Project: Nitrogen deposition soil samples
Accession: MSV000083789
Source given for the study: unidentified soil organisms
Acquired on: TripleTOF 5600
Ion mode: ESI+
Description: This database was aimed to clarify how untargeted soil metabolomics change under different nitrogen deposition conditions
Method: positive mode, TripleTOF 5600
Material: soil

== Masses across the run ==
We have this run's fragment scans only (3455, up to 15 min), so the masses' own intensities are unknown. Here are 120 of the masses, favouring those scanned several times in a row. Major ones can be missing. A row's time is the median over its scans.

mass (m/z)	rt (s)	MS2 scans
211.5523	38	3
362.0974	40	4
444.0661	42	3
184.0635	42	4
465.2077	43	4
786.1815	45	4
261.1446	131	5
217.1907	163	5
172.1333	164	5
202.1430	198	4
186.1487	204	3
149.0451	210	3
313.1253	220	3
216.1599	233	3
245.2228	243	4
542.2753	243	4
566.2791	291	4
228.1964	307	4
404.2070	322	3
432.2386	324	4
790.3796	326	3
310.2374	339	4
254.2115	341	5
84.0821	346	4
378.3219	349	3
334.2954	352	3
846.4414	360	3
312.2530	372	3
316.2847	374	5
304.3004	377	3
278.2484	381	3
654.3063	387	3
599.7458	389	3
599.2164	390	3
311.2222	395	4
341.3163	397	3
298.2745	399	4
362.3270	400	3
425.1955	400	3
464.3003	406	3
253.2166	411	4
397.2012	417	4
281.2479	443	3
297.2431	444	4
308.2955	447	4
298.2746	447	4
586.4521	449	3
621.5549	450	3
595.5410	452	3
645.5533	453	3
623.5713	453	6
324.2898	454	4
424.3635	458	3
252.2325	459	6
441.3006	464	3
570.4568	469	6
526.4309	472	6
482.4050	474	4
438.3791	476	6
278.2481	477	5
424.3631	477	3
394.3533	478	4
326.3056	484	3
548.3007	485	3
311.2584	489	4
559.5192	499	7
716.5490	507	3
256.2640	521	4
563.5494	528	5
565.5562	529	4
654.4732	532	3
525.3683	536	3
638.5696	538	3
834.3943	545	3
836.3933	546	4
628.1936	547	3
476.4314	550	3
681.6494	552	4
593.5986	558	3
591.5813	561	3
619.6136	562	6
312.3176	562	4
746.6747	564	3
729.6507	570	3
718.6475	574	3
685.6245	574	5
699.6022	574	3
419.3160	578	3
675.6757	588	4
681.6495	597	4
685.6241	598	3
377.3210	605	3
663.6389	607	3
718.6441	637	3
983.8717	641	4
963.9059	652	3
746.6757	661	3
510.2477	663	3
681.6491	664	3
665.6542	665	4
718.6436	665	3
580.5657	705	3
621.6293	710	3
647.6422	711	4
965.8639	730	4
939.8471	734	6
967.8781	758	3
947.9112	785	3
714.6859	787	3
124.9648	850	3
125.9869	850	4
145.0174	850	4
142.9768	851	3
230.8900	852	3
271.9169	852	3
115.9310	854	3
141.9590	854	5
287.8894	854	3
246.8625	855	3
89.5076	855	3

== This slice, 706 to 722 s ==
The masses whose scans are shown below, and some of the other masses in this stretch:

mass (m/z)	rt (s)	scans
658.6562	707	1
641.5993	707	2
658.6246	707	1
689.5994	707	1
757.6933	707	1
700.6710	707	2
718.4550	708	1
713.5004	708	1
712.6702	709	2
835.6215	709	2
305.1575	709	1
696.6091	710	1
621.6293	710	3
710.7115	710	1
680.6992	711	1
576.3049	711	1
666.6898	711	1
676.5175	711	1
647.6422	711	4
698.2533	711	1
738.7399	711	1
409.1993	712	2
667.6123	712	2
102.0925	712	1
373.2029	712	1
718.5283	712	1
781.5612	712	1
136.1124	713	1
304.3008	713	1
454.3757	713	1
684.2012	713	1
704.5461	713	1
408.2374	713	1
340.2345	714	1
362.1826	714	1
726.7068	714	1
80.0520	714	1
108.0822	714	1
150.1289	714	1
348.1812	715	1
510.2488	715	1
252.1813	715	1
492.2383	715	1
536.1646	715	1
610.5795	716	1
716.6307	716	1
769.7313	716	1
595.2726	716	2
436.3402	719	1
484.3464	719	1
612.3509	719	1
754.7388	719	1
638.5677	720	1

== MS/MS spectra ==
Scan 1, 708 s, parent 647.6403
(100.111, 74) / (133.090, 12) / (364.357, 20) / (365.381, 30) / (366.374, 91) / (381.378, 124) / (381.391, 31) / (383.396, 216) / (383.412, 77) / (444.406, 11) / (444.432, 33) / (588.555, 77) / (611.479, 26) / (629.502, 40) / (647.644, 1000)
Best ion formula, uncertain: C42H83N2O2+. This scan alone may not settle the call.

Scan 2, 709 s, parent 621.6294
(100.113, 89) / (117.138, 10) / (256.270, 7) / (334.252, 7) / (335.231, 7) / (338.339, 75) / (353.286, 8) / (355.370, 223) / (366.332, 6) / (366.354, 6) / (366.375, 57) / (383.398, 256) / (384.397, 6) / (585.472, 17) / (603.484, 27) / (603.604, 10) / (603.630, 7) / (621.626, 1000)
Ion C40H81N2O2+, likely [M+H]+ of C40H80N2O2; structure open. Likely class: Fatty Acyls.
Annotated peaks:
- 621.626: C40H81N2O2+ precursor
- 383.398: C24H51N2O+
- 366.375: C24H48NO+
- 355.370: C22H47N2O+
- 100.113: C6H14N+
Possible structures for C40H80N2O2 [M+H]+ (probability):
- CCCCCCCCCCCCCCCCCC(=O)NCCCCCCNC(=O)CCCCCCCCCCCCCCC (in silico) 0.19
- N-[(5R)-5-(hexadecanoylamino)hexyl]octadecanamide, CCCCCCCCCCCCCCCCCC(=O)NCCCCC(C)NC(=O)CCCCCCCCCCCCCCC 0.07
- N-[(2R)-6-(hexadecanoylamino)hexan-2-yl]octadecanamide, CCCCCCCCCCCCCCCCCC(=O)NC(C)CCCCNC(=O)CCCCCCCCCCCCCCC 0.04
- something else 0.70

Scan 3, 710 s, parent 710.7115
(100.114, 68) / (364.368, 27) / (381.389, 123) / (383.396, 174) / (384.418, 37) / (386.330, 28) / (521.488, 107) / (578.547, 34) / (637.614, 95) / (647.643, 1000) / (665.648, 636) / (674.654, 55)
Formula candidates: C49H92NO+, score 0.14.

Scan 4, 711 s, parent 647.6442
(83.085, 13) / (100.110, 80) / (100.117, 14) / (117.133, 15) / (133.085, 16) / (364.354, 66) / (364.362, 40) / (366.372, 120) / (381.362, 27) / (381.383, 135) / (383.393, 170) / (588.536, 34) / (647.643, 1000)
Best ion formula, uncertain: C42H83N2O2+. This scan alone may not settle the call.

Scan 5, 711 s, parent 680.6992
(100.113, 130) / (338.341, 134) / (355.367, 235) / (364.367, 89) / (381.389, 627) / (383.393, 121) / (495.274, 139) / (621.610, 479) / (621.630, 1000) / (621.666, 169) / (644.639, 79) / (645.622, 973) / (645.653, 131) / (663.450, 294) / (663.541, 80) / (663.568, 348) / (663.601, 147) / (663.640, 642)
Losses from the precursor: C3H9N to 621.630. Small ions: 100.113 C6H14N+.

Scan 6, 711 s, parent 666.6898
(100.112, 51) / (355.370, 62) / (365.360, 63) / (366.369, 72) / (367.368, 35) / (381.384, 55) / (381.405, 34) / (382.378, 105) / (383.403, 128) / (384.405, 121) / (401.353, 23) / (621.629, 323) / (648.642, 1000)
Losses from the precursor: C2H7N to 621.629. Small ions: 100.112 C6H14N+.

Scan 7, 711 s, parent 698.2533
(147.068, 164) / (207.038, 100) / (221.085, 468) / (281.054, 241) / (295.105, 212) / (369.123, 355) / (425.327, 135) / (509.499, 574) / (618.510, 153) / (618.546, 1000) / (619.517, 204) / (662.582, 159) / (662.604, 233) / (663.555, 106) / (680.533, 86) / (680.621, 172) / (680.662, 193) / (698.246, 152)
Reads as siloxane background ion. This scan alone may not settle the call.

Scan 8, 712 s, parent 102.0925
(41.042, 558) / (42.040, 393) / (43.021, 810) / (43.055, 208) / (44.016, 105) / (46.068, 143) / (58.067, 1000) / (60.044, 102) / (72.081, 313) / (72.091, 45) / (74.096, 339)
Ion formula C5H12NO+; adduct and structure open. Much of the strong signal is not assigned to this ion.

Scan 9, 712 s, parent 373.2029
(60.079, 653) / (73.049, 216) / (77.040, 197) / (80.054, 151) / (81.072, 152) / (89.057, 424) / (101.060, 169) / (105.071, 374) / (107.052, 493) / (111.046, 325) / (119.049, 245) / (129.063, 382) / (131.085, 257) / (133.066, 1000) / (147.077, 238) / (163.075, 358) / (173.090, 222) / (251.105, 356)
Small ions: 111.046 C6H7O2+, 81.072 C6H9+.

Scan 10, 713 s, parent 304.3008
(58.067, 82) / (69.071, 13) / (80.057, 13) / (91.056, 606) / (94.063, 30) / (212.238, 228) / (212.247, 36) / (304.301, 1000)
Benzododecinium, CCCCCCCCCCCC[N+](C)(C)Cc1ccccc1 or a close isomer (C21H38N, [M]+).
Annotated peaks:
- 304.301: C21H38N+ precursor
- 212.238: C14H30N+ (loss of C7H8)
- 91.056: C7H7+
Possible structures for C21H38N [M]+ (probability):
- Benzododecinium, CCCCCCCCCCCC[N+](C)(C)Cc1ccccc1 0.48
- something else 0.52

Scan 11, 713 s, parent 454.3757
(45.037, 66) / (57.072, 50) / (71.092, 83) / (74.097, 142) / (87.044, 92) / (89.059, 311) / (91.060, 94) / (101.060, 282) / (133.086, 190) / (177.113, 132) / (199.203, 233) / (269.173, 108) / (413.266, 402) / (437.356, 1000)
Small ions: 89.059 C4H9O2+, 87.044 C4H7O2+, 74.097 C4H12N+. Possible markers: 89.059 (polyethylene glycol unit).

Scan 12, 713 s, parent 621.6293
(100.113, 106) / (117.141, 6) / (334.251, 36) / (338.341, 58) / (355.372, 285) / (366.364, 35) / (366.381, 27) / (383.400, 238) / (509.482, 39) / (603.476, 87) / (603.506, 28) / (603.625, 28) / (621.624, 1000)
Small ions: 100.113 C6H14N+. Formula candidates: C40H81N2O2+, score 0.44.

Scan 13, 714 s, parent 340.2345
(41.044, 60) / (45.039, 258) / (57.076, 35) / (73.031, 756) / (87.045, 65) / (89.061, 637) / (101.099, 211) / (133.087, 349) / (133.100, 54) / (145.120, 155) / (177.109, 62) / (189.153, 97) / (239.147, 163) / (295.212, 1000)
Losses from the precursor: CH3NO to 295.212. Small ions: 89.061 C4H9O2+, 87.045 C4H7O2+. Possible markers: 89.061 (polyethylene glycol unit).

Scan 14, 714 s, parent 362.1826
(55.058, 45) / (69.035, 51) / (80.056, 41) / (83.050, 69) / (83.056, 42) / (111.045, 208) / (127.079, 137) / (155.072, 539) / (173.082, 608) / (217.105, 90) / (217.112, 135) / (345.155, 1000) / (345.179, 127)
Ion formula C16H28NO8+; adduct and structure open.
Annotated peaks:
- 345.155: C16H25O8+ (loss of NH3)
- 173.082: C8H13O4+
- 155.072: C8H11O3+
- 111.045: C6H7O2+
- 83.050: C5H7O+
- 69.035: C4H5O+

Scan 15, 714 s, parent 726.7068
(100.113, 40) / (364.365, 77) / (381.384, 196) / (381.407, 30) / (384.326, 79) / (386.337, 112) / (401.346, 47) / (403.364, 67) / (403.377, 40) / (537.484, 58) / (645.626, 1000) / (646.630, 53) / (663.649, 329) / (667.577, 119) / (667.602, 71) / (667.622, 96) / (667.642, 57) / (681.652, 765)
Losses from the precursor: C2H7N to 681.652. Formula candidates: C49H92NO2+, score 0.18.

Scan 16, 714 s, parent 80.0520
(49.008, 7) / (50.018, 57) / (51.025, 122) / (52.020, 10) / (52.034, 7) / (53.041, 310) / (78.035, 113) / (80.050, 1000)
Ion formula C5H6N+; adduct and structure open.

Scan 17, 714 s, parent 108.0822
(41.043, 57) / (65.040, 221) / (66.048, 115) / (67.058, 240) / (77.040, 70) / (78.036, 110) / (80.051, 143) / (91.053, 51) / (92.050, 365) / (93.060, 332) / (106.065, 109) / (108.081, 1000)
Losses from the precursor: C2H4 to 80.051, CH5N to 77.040. Small ions: 92.050 C6H6N+, 65.040 C5H5+.

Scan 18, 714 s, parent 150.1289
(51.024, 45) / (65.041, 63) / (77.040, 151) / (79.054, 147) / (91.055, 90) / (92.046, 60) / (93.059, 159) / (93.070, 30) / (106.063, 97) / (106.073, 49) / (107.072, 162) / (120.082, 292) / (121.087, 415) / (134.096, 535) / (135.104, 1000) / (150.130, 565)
Small ions: 91.055 C7H7+, 79.054 C6H7+.

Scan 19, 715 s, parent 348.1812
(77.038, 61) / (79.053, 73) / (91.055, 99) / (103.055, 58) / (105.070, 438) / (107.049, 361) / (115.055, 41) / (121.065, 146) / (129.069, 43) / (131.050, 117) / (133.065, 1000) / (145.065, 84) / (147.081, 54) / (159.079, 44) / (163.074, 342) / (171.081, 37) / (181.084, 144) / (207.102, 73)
Ion formula C19H26NO5+; adduct and structure open.
Annotated peaks:
- 207.102: C12H15O3+
- 159.079: C11H11O+
- 147.081: C10H11O+
- 145.065: C10H9O+
- 133.065: C9H9O+
- 131.050: C9H7O+
- 121.065: C8H9O+
- 115.055: C9H7+
- 107.049: C7H7O+
- 105.070: C8H9+
- 103.055: C8H7+
- 91.055: C7H7+
- 79.053: C6H7+
- 77.038: C6H5+

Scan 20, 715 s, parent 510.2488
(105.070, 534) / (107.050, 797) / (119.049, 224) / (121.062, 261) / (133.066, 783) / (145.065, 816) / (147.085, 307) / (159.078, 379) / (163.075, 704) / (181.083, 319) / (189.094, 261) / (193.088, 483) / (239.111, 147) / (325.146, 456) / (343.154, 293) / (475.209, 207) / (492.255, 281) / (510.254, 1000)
Ion formula C29H36NO7+; adduct and structure open. Likely class: Benzene and substituted derivatives.
Annotated peaks:
- 510.254: C29H36NO7+ precursor
- 475.209: C29H31O6+ (loss of H2O + NH3)
- 343.154: C20H23O5+
- 325.146: C20H21O4+
- 239.111: C9H19O7+
- 163.075: C10H11O2+
- 145.065: C10H9O+
- 133.066: C9H9O+
- 119.049: C8H7O+
- 107.050: C7H7O+
- 105.070: C8H9+

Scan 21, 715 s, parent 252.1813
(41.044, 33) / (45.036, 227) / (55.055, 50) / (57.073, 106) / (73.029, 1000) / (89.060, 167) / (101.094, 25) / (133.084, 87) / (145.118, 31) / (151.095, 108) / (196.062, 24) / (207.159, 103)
Ion formula C11H26NO5+; adduct and structure open. Another ion of the same compound would help confirm this.
Annotated peaks:
- 207.159: C10H23O4+ (loss of CH3NO)
- 89.060: C4H9O2+
- 73.029: C3H5O2+
- 55.055: C4H7+

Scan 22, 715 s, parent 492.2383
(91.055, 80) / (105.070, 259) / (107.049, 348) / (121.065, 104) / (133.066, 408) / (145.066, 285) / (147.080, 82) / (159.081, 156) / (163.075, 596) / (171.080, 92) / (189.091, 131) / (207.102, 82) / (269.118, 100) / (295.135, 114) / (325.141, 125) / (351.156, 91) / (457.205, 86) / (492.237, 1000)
Ion C29H34NO6+, likely [M+NH4]+ of C29H30O6; structure open.
Annotated peaks:
- 492.237: C29H34NO6+ precursor
- 457.205: C29H29O5+ (loss of H2O + NH3)
- 295.135: C19H19O3+
- 269.118: C17H17O3+
- 207.102: C12H15O3+
- 189.091: C12H13O2+
- 171.080: C12H11O+
- 163.075: C10H11O2+
- 159.081: C11H11O+
- 147.080: C10H11O+
- 145.066: C10H9O+
- 133.066: C9H9O+
- 121.065: C8H9O+
- 107.049: C7H7O+
- 105.070: C8H9+
- 91.055: C7H7+
Possible structures for C29H30O6 [M+NH4]+ (probability):
- c1ccc(OCC2CO2)c(Cc2cccc(Cc3ccccc3OCC3CO3)c2OCC2CO2)c1 0.09
- CC(c1ccc(OCC2CO2)cc1)(c1ccc(OCC2CO2)cc1)c1ccc(OCC2CO2)cc1 0.06
- c1cc(OCC2CO2)ccc1Cc1ccc(Cc2ccc(OCC3CO3)cc2)c(OCC2CO2)c1 0.04
- something else 0.81

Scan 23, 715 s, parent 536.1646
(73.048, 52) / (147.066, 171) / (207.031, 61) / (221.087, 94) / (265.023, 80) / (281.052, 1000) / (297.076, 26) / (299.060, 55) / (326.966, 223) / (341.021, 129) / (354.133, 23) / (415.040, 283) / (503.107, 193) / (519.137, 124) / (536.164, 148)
Reads as siloxane background ion.

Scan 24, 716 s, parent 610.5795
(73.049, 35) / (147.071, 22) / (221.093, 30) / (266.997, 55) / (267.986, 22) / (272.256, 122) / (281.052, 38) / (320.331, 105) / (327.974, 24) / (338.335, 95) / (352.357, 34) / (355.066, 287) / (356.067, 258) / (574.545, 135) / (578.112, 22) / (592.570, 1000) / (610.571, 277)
Ion C38H76NO4+, likely [M+H]+ of C38H75NO4; structure open. This scan alone may not settle the call.
Annotated peaks:
- 610.571: C38H76NO4+ precursor
- 592.570: C38H74NO3+ (loss of H2O)
- 320.331: C22H42N+

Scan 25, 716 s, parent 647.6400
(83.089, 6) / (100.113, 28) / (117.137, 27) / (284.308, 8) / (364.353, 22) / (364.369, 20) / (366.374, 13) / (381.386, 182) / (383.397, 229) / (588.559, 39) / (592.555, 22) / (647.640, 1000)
Small ions: 100.113 C6H14N+. Formula candidates: C42H83N2O2+, score 0.26.

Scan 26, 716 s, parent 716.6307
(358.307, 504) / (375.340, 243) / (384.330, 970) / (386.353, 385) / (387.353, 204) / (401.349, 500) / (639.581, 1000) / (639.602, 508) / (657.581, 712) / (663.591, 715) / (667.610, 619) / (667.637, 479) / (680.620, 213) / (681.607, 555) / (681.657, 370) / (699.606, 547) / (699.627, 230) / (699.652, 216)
Losses from the precursor: NH3 to 699.606. Formula candidates: C44H82N3O4+, score 0.20.

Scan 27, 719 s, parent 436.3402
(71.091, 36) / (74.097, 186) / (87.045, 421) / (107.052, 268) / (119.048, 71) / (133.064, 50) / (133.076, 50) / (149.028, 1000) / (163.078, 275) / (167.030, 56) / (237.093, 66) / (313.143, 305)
Best ion formula, uncertain: C26H46NO4+. This scan alone may not settle the call. Much of the strong signal is not assigned to this ion.

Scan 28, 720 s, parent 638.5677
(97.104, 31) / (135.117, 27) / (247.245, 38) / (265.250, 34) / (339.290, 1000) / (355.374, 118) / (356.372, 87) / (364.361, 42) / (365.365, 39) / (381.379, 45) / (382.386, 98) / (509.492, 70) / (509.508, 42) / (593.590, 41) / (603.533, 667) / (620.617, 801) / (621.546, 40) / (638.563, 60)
Ion C39H76NO5+, likely [M+NH4]+ of C39H72O5; structure open. Likely class: Glycerolipids. This scan alone may not settle the call.
Annotated peaks:
- 603.533: C39H71O4+ (loss of H2O + NH3)
- 509.508: C37H65+
- 509.492: C33H65O3+
- 364.361: C24H46NO+
- 339.290: C21H39O3+

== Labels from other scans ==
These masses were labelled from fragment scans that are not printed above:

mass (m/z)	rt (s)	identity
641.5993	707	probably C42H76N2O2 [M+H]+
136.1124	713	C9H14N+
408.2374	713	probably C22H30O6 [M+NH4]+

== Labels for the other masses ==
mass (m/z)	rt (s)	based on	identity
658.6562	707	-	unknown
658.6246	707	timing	probably [M+NH4]+ of the molecule that gives 641.5993 (C42H76N2O2)
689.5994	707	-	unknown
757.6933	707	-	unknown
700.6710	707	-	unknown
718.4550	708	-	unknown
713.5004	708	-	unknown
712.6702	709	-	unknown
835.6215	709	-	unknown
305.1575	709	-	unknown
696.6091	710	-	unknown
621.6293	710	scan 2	probably C40H80N2O2 [M+H]+
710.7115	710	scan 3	unknown
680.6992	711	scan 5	unknown
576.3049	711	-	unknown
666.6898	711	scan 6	unknown
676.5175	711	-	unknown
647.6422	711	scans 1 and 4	tentatively C42H83N2O2+
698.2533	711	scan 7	probably a siloxane background ion
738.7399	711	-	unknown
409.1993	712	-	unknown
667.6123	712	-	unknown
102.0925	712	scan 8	probably C5H12NO+ (the spectrum may be mixed)
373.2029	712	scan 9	unknown
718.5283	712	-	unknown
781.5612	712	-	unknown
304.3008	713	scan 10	Benzododecinium or an isomer, C21H38N [M]+, usually a lab contaminant
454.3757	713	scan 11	unknown
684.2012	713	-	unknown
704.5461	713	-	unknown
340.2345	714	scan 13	unknown
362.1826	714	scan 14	C16H28NO8+
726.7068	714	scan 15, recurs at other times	unknown (perhaps background, or a peak's tail)
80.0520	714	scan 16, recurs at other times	probably C5H6N+ (perhaps background, or a peak's tail)
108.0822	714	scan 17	unknown
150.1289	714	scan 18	unknown
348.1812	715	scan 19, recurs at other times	C19H26NO5+ (perhaps background, or a peak's tail)
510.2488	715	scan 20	C29H36NO7+
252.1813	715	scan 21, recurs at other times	probably C11H26NO5+ (perhaps background, or a peak's tail)
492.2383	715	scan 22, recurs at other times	probably C29H30O6 [M+NH4]+ (perhaps background, or a peak's tail)
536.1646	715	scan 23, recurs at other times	probably a siloxane background ion (perhaps background, or a peak's tail)
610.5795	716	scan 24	probably C38H75NO4 [M+H]+
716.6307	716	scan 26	unknown
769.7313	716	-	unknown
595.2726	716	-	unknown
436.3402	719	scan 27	tentatively C26H46NO4+ (the spectrum may be mixed)
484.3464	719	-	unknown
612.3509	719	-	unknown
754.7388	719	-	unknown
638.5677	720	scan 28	probably C39H72O5 [M+NH4]+

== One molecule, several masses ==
- At 707 s, 2 masses probably come from one molecule, C42H76N2O2: 641.5993 [M+H]+ and 658.6246 [M+NH4]+.